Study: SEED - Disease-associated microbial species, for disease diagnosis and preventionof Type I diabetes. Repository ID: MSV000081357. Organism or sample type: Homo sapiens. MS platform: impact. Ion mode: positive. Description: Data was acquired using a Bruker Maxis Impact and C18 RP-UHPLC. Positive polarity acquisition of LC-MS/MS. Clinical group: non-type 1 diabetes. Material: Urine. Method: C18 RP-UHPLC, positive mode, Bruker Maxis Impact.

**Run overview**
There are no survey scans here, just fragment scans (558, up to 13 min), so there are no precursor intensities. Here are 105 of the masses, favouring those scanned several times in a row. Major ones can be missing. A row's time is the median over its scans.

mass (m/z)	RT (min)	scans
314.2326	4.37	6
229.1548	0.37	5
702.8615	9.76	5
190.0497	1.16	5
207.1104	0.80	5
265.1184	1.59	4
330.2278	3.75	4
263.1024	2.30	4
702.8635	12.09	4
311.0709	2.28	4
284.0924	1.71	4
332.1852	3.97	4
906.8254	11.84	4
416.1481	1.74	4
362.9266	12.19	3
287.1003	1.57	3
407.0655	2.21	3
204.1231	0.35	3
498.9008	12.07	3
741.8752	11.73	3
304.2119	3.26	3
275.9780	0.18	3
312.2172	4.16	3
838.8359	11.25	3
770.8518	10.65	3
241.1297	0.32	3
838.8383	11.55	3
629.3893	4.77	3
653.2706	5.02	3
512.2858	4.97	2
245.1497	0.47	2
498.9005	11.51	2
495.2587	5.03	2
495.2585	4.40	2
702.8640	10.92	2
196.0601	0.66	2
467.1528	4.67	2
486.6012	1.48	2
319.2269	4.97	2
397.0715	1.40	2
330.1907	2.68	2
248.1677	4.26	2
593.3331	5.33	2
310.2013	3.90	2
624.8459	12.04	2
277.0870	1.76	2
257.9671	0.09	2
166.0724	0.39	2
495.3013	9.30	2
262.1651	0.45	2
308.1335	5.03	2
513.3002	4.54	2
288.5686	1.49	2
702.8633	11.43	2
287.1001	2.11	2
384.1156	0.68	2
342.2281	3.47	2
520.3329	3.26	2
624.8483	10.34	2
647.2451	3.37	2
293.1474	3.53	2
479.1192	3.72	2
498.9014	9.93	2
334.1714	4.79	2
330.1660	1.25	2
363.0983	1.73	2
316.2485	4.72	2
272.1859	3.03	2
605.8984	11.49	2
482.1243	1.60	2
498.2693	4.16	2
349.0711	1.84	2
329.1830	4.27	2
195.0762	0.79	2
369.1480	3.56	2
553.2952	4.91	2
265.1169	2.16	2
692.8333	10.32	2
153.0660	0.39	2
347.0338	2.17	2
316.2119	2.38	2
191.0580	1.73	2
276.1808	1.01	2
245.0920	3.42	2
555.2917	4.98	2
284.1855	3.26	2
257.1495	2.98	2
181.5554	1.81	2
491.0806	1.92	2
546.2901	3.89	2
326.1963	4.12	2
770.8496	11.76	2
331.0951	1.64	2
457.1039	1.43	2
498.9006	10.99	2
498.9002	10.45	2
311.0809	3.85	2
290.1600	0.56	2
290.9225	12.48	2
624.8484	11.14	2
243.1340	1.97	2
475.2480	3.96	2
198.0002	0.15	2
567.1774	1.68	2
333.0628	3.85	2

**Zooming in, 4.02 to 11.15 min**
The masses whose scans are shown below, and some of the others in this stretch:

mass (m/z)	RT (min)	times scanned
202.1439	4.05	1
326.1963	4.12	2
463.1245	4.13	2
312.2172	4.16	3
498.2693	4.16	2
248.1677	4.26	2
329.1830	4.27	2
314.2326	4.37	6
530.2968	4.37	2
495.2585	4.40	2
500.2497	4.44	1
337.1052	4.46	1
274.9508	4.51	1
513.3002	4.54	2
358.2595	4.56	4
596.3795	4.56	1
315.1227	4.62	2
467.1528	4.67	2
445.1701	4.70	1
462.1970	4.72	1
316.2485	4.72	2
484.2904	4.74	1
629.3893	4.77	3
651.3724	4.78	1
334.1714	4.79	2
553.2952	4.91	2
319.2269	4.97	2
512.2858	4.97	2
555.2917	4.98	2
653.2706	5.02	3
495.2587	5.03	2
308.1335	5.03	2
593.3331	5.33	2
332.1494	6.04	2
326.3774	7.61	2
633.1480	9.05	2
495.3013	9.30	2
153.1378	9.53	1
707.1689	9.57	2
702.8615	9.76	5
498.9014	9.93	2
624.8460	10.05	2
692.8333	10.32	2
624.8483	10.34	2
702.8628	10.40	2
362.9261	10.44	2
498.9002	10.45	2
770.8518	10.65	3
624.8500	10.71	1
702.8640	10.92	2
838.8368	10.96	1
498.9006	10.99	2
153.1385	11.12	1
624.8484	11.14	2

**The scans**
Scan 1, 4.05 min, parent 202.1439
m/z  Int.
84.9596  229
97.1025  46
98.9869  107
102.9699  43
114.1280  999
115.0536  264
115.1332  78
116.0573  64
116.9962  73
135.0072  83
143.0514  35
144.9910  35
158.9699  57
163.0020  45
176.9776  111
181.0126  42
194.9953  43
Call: Likely N-Acetylaminooctanoic acid, CCCCCCC(NC(C)=O)C(=O)O (C10H19NO3, [M+H]+). Confidence 0.74. Class: Carboxylic acids and derivatives.
Chance of each structure for C10H19NO3 [M+H]+:
- N-Acetylaminooctanoic acid, CCCCCCC(NC(C)=O)C(=O)O: 0.74
- something else: 0.26
Annotated peaks:
- 97.1025 C7H13+ loss of C3H7NO3
- 114.1280 C7H16N+ loss of C3H4O3

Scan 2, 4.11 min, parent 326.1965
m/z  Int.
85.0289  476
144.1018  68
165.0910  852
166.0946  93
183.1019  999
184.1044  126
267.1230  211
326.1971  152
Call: Lipid: CAR 10:3;O (C17H27NO5, [M+H]+).
Annotated peaks:
- 85.0289 C4H5O2+
- 144.1018 C7H14NO2+ loss of C10H14O3
- 165.0910 C10H13O2+ loss of C7H15NO3
- 183.1019 C10H15O3+ loss of C7H13NO2
- 267.1230 C14H19O5+ loss of C3H9N
- 326.1971 precursor

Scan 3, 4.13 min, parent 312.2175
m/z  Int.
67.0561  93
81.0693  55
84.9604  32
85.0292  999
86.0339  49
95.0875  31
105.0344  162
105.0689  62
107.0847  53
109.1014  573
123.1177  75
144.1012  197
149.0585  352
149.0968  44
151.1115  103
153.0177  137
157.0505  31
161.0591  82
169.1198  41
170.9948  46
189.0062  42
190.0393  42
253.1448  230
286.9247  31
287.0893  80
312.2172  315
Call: CAR 10:2, C17H29NO4, [M+H]+; acylcarnitine by its class-specific fragments. Double-bond position and branching are not determined.
Annotated peaks:
- 67.0561 C5H7+
- 81.0693 C6H9+
- 85.0292 C4H5O2+
- 105.0344 C7H5O+
- 105.0689 C8H9+
- 107.0847 C8H11+
- 109.1014 C8H13+
- 123.1177 C9H15+ loss of C8H15NO4
- 144.1012 C7H14NO2+ loss of C10H16O2
- 149.0585 C9H9O2+
- 149.0968 C10H13O+ loss of C7H17NO3
- 151.1115 C10H15O+ loss of C7H15NO3
- 153.0177 C7H5O4+
- 161.0591 C10H9O2+
- 253.1448 C14H21O4+ loss of C3H9N
- 312.2172 precursor

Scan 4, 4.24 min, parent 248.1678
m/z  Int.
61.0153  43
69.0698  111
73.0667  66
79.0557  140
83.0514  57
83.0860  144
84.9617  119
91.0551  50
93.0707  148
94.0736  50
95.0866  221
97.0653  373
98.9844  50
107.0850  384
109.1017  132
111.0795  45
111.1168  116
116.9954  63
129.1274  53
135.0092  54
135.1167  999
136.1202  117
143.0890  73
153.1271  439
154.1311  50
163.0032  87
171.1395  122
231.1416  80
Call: Composition C12H26NO2S+; not identified further. A better scan would help confirm this. Confidence 0.96.
Annotated peaks:
- 69.0698 C5H9+ loss of C7H17NO2S
- 73.0667 C4H9O+ loss of C8H17NOS
- 79.0557 C6H7+
- 83.0860 C6H11+ loss of C6H15NO2S
- 91.0551 C7H7+
- 93.0707 C7H9+
- 95.0866 C7H11+
- 97.0653 C6H9O+
- 107.0850 C8H11+
- 109.1017 C8H13+
- 111.0795 C7H11O+
- 111.1168 C8H15+ loss of C4H11NO2S
- 129.1274 C8H17O+ loss of C4H9NOS
- 135.1167 C10H15+
- 143.0890 C8H15S+ loss of C4H11NO2
- 153.1271 C10H17O+
- 171.1395 C10H19O2+ loss of C2H7NS
- 231.1416 C12H23O2S+ loss of NH3

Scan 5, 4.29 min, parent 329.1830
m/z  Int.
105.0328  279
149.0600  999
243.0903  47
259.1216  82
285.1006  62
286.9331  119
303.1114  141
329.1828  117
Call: Ion formula probably C17H26N2NaO3+. A better scan would help confirm this. Confidence 0.76.
Annotated peaks:
- 149.0600 C9H9O2+ loss of C8H17N2NaO
- 329.1828 precursor

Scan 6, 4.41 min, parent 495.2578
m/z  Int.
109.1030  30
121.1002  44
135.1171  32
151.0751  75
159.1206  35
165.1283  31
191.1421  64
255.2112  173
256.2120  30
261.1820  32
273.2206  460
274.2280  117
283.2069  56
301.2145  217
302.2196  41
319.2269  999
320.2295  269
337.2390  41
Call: Ion formula probably C26H39O9+. Confidence 0.62.
Chance of each structure for C26H38O9 [M+H]+:
- CC12CCC3C(CCC4C(C)(C(=O)OC5OC(C(=O)O)C(O)C(O)C5O)CCCC34C)(CC1=O)C2 (in silico): 0.11
- something else: 0.89
Annotated peaks:
- 121.1002 C9H13+
- 151.0751 C9H11O2+
- 191.1421 C13H19O+
- 255.2112 C19H27+
- 273.2206 C19H29O+
- 283.2069 C20H27O+
- 301.2145 C20H29O2+ loss of C6H10O7
- 319.2269 C20H31O3+ loss of C6H8O6
- 337.2390 C20H33O4+ loss of C6H6O5

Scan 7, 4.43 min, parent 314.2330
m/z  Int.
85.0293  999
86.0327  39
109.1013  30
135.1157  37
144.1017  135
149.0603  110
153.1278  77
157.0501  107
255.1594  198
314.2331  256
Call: [M+H]+ of CAR 10:1, C17H31NO4 (rule-based lipid annotation). Double-bond position and branching are not determined.
Annotated peaks:
- 85.0293 C4H5O2+
- 144.1017 C7H14NO2+ loss of C10H18O2
- 149.0603 C9H9O2+
- 153.1278 C10H17O+ loss of C7H15NO3
- 157.0501 C7H9O4+ loss of C10H23N
- 255.1594 C14H23O4+ loss of C3H9N
- 314.2331 precursor

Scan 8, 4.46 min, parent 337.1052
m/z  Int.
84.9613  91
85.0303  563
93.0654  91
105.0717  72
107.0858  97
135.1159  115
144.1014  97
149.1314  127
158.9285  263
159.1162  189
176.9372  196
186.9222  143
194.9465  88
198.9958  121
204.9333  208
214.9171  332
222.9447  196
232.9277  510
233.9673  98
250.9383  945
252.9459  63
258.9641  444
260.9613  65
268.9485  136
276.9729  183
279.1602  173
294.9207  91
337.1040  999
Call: Ion formula probably C18H18NaO5+. Another ion of the same compound would help confirm this. Some main peaks are unassigned, so the spectrum may be mixed.

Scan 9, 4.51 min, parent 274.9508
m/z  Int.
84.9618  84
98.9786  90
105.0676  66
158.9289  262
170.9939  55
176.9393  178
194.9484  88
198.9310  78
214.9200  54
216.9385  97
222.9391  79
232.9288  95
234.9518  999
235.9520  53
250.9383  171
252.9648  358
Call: Likely inorganic or metal-containing ion. Confidence 0.80.

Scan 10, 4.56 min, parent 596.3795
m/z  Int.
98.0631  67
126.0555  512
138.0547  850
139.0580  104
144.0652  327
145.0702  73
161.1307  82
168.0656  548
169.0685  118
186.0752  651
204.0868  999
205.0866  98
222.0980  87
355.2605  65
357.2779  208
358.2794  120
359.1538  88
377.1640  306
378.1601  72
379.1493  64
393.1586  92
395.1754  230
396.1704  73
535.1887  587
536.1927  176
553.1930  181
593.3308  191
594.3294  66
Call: C32H54NO9+; most likely C32H53NO9 as [M+H]+. No structure assigned. Confidence 0.96. Class: Steroids and steroid derivatives.
Chance of each structure for C32H53NO9 [M+H]+:
- CC(=O)NC1C(OC2CC3C4CCC(C(C)CCC(=O)O)C4(C)CCC3C3(C)CCC(O)CC23)OC(CO)C(O)C1O: 0.11
- CC(=O)NC1C(OC2CCC3(C)C(C2)CC(O)C2C3CCC3(C)C(C(C)CCC(=O)O)CCC23)OC(CO)C(O)C1O: 0.11
- CC(=O)NC1C(OC2CCC3(C)C(CCC4C3CC(O)C3(C)C(C(C)CCC(=O)O)CCC43)C2)OC(CO)C(O)C1O: 0.06
- CC(=O)NC1C(OC2CC3CC(O)CCC3(C)C3CCC4(C)C(C(C)CCC(=O)O)CCC4C23)OC(CO)C(O)C1O: 0.05
- something else: 0.67
Annotated peaks:
- 126.0555 C6H8NO2+
- 138.0547 C7H8NO2+
- 144.0652 C6H10NO3+
- 168.0656 C8H10NO3+
- 186.0752 C8H12NO4+
- 204.0868 C8H14NO5+
- 205.0866 C12H13O3+
- 222.0980 C8H16NO6+
- 355.2605 C24H35O2+
- 357.2779 C24H37O2+
- 396.1704 C19H26NO8+

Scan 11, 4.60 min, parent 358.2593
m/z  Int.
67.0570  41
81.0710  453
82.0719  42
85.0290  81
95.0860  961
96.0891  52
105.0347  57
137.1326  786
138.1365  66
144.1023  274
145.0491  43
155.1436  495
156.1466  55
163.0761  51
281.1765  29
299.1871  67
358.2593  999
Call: C19H36NO5+; most likely C19H35NO5 as [M+H]+. No structure assigned. Confidence 0.79.
Annotated peaks:
- 81.0710 C6H9+
- 85.0290 C4H5O2+
- 95.0860 C7H11+
- 105.0347 C7H5O+
- 137.1326 C10H17+
- 144.1023 C7H14NO2+
- 145.0491 C6H9O4+
- 155.1436 C10H19O+
- 163.0761 C10H11O2+
- 299.1871 C16H27O5+ loss of C3H9N
- 358.2593 precursor

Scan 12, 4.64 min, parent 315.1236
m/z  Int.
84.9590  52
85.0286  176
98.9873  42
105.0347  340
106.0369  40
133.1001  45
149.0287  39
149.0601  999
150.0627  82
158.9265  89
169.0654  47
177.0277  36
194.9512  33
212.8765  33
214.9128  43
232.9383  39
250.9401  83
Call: [M+H]+ of C18H18O5; best candidate, uncertain: Diethylene glycol dibenzoate, O=C(OCCOCCOC(=O)c1ccccc1)c1ccccc1. Confidence 0.61.
Chance of each structure for C18H18O5 [M+H]+:
- Diethylene glycol dibenzoate, O=C(OCCOCCOC(=O)c1ccccc1)c1ccccc1: 0.61
- something else: 0.39
Annotated peaks:
- 85.0286 C4H5O2+
- 105.0347 C7H5O+
- 133.1001 C10H13+ loss of C8H6O5
- 149.0601 C9H9O2+ loss of C9H10O3
- 169.0654 C12H9O+ loss of C6H10O4

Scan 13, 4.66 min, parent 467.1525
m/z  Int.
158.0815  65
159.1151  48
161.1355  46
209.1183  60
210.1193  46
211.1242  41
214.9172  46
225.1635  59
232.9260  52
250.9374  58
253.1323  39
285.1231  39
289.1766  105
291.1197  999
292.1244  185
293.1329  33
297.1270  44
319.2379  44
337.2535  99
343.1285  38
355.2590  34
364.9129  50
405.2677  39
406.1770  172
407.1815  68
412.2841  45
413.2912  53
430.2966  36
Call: C20H28NaO11+; most likely C20H28O11 as [M+Na]+. No structure assigned. Confidence 0.84.
Annotated peaks:
- 209.1183 C12H17O3+
- 289.1766 C16H26NaO3+ loss of C4H2O8
- 291.1197 C14H20NaO5+ loss of C6H8O6

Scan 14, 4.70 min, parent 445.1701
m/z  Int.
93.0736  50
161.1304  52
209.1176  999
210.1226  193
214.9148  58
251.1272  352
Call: Appears at about the same time as scan 13, and together they fit one molecule, C20H28O11, as [M+Na]+ there and [M+H]+ here. That would make the ion C20H29O11+.
Chance of each structure for C20H28O11 [M+H]+:
- CCCCCc1oc(CCC(=O)OC2OC(C(=O)O)C(O)C(O)C2O)c(C(=O)O)c1C (in silico): 0.11
- something else: 0.89
Annotated peaks:
- 209.1176 C12H17O3+
- 251.1272 C14H19O4+ loss of C6H10O7

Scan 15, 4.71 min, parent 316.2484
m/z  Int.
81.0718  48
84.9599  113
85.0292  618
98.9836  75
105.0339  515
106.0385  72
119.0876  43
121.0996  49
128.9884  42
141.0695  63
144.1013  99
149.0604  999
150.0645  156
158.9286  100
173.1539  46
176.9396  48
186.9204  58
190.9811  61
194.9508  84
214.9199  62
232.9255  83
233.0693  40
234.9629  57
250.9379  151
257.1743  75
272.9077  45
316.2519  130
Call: Lipid: CAR 10:0 (C17H33NO4, [M+H]+). Branching and the place of the chain on the backbone are not determined.
Annotated peaks:
- 81.0718 C6H9+
- 85.0292 C4H5O2+
- 105.0339 C7H5O+
- 119.0876 C9H11+
- 121.0996 C9H13+
- 141.0695 C11H9+
- 144.1013 C7H14NO2+ loss of C10H20O2
- 149.0604 C9H9O2+
- 173.1539 C10H21O2+ loss of C7H13NO2
- 257.1743 C14H25O4+ loss of C3H9N
- 316.2519 precursor

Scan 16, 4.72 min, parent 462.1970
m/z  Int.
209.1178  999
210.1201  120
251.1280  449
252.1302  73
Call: Appears at about the same time as scan 13, and the two masses fit one molecule, C20H28O11, as [M+Na]+ there and [M+NH4]+ here. So this ion is probably C20H32NO11+.
Annotated peaks:
- 209.1178 C12H17O3+
- 251.1280 C14H19O4+

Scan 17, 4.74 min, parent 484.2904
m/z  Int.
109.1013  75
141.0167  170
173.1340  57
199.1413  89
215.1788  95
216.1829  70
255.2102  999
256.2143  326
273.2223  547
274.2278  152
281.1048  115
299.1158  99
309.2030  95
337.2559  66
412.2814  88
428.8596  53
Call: [M+NH4]+ of C25H38O8; a weak lead is Androsterone glucuronide, CC12CCC3C(CCC4CC(OC5OC(C(=O)O)C(O)C(O)C5O)CCC43C)C1CCC2=O or something close to it. Confidence 0.64. Class: Steroids and steroid derivatives.
Annotated peaks:
- 109.1013 C8H13+
- 141.0167 C6H5O4+
- 173.1340 C13H17+
- 215.1788 C16H23+
- 255.2102 C19H27+
- 273.2223 C19H29O+
- 281.1048 C14H17O6+
- 299.1158 C14H19O7+ loss of C11H23NO
- 309.2030 C18H29O4+ loss of C7H13NO4

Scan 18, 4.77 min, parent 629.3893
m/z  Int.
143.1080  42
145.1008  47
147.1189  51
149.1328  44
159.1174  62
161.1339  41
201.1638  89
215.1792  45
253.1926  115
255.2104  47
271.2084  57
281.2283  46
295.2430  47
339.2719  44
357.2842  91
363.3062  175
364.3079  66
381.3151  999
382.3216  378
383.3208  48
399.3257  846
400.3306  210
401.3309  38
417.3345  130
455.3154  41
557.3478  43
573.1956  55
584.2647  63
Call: C33H57O11+; most likely C33H56O11 as [M+H]+. No structure assigned. Confidence 0.94. Class: Steroids and steroid derivatives.
Annotated peaks:
- 143.1080 C8H15O2+
- 145.1008 C11H13+
- 147.1189 C11H15+
- 149.1328 C11H17+
- 159.1174 C12H15+
- 161.1339 C12H17+
- 201.1638 C15H21+
- 215.1792 C16H23+
- 253.1926 C19H25+
- 255.2104 C19H27+
- 271.2084 C19H27O+
- 281.2283 C21H29+
- 295.2430 C22H31+
- 339.2719 C24H35O+
- 399.3257 C27H43O2+
- 417.3345 C27H45O3+
- 557.3478 C33H49O7+

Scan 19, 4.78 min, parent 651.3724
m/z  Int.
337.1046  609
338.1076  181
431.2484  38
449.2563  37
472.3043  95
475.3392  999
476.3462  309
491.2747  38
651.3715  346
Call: Appears at about the same time as scan 18, and together they fit one molecule, C33H56O11, as [M+H]+ there and [M+Na]+ here. So this ion is probably C33H56NaO11+.
Chance of each structure for C33H56O11 [M+Na]+:
- CC(CC(CC(C)(C)O)OC1OC(C(=O)O)C(O)C(O)C1O)C1CCC2C3C(O)CC4CC(O)CCC4(C)C3CC(O)C12C: 0.10
- something else: 0.90
Annotated peaks:
- 475.3392 C27H48NaO5+ loss of C6H8O6
- 651.3715 precursor

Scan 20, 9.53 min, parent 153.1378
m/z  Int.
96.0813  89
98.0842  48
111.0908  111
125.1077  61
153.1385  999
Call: Composition C9H17N2+; not identified further. Confidence 1.00. Class: Azepanes.
Annotated peaks:
- 96.0813 C6H10N+ loss of C3H7N
- 111.0908 C6H11N2+ loss of C3H6
- 125.1077 C7H13N2+ loss of C2H4
- 153.1385 precursor

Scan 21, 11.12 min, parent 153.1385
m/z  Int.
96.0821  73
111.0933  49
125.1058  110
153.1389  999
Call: Composition C9H17N2+; not identified further. Confidence 0.99. Class: Azepanes.
Annotated peaks:
- 96.0821 C6H10N+ loss of C3H7N
- 111.0933 C6H11N2+ loss of C3H6
- 125.1058 C7H13N2+ loss of C2H4
- 153.1389 precursor

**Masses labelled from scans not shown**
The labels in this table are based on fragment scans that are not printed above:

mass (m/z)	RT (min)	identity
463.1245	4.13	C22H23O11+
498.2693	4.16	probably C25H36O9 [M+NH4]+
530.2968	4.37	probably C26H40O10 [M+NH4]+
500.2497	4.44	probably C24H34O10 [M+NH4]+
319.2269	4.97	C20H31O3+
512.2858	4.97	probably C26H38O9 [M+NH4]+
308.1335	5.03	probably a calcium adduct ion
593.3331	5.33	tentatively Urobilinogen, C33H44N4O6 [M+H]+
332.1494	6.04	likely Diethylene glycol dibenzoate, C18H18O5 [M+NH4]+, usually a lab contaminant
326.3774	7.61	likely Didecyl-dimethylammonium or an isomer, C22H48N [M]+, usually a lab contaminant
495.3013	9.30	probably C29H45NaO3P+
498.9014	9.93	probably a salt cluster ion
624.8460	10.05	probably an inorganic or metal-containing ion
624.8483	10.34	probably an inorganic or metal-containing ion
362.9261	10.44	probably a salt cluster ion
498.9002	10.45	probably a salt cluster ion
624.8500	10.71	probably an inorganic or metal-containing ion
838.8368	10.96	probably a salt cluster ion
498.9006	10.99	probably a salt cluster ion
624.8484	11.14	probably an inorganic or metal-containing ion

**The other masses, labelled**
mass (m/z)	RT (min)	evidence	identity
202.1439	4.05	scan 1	likely N-Acetylaminooctanoic acid, C10H19NO3 [M+H]+
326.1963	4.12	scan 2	CAR 10:3;O, C17H27NO5 [M+H]+
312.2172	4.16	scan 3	CAR 10:2, C17H29NO4 [M+H]+
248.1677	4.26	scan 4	probably C12H26NO2S+
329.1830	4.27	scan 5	tentatively C17H26N2NaO3+
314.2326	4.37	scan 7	CAR 10:1, C17H31NO4 [M+H]+
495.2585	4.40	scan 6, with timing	probably [M+H-H2O]+ of the molecule that gives 530.2968 (C26H40O10)
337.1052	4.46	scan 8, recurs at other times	tentatively C18H18NaO5+ (the spectrum may be mixed) (perhaps background, or a peak's tail)
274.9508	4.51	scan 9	probably an inorganic or metal-containing ion
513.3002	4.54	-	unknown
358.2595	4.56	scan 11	probably C19H35NO5 [M+H]+
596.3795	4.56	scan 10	probably C32H53NO9 [M+H]+
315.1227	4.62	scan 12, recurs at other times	tentatively Diethylene glycol dibenzoate, C18H18O5 [M+H]+, usually a lab contaminant (perhaps background, or a peak's tail)
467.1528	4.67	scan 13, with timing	probably [M+Na]+ of the molecule that gives 445.1701 (C20H28O11)
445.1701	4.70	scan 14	probably C20H28O11 [M+H]+
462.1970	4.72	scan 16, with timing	probably [M+NH4]+ of the molecule that gives 445.1701 (C20H28O11)
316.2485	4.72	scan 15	CAR 10:0, C17H33NO4 [M+H]+
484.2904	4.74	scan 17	tentatively Androsterone glucuronide or an isomer, C25H38O8 [M+NH4]+
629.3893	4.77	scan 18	probably C33H56O11 [M+H]+
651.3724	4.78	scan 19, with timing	probably [M+Na]+ of the molecule that gives 629.3893 (C33H56O11)
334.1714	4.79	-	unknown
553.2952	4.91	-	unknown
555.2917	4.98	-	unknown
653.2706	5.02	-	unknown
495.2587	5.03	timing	probably [M+H]+ of the molecule that gives 512.2858 (C26H38O9)
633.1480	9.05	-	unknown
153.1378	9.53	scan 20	C9H17N2+
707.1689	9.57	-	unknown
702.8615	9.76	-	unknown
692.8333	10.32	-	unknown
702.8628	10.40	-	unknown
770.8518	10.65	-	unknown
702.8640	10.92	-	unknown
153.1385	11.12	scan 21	C9H17N2+

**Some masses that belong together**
- At 4.37 min, 2 masses probably come from one molecule, C26H40O10: 530.2968 [M+NH4]+ and 495.2585 [M+H-H2O]+.
- At 4.70 min, 3 masses probably come from one molecule, C20H28O11: 445.1701 [M+H]+, 467.1528 [M+Na]+ and 462.1970 [M+NH4]+.
- At 4.77 min, 2 masses probably come from one molecule, C33H56O11: 629.3893 [M+H]+ and 651.3724 [M+Na]+.
- At 4.97 min, 2 masses probably come from one molecule, C26H38O9: 512.2858 [M+NH4]+ and 495.2587 [M+H]+.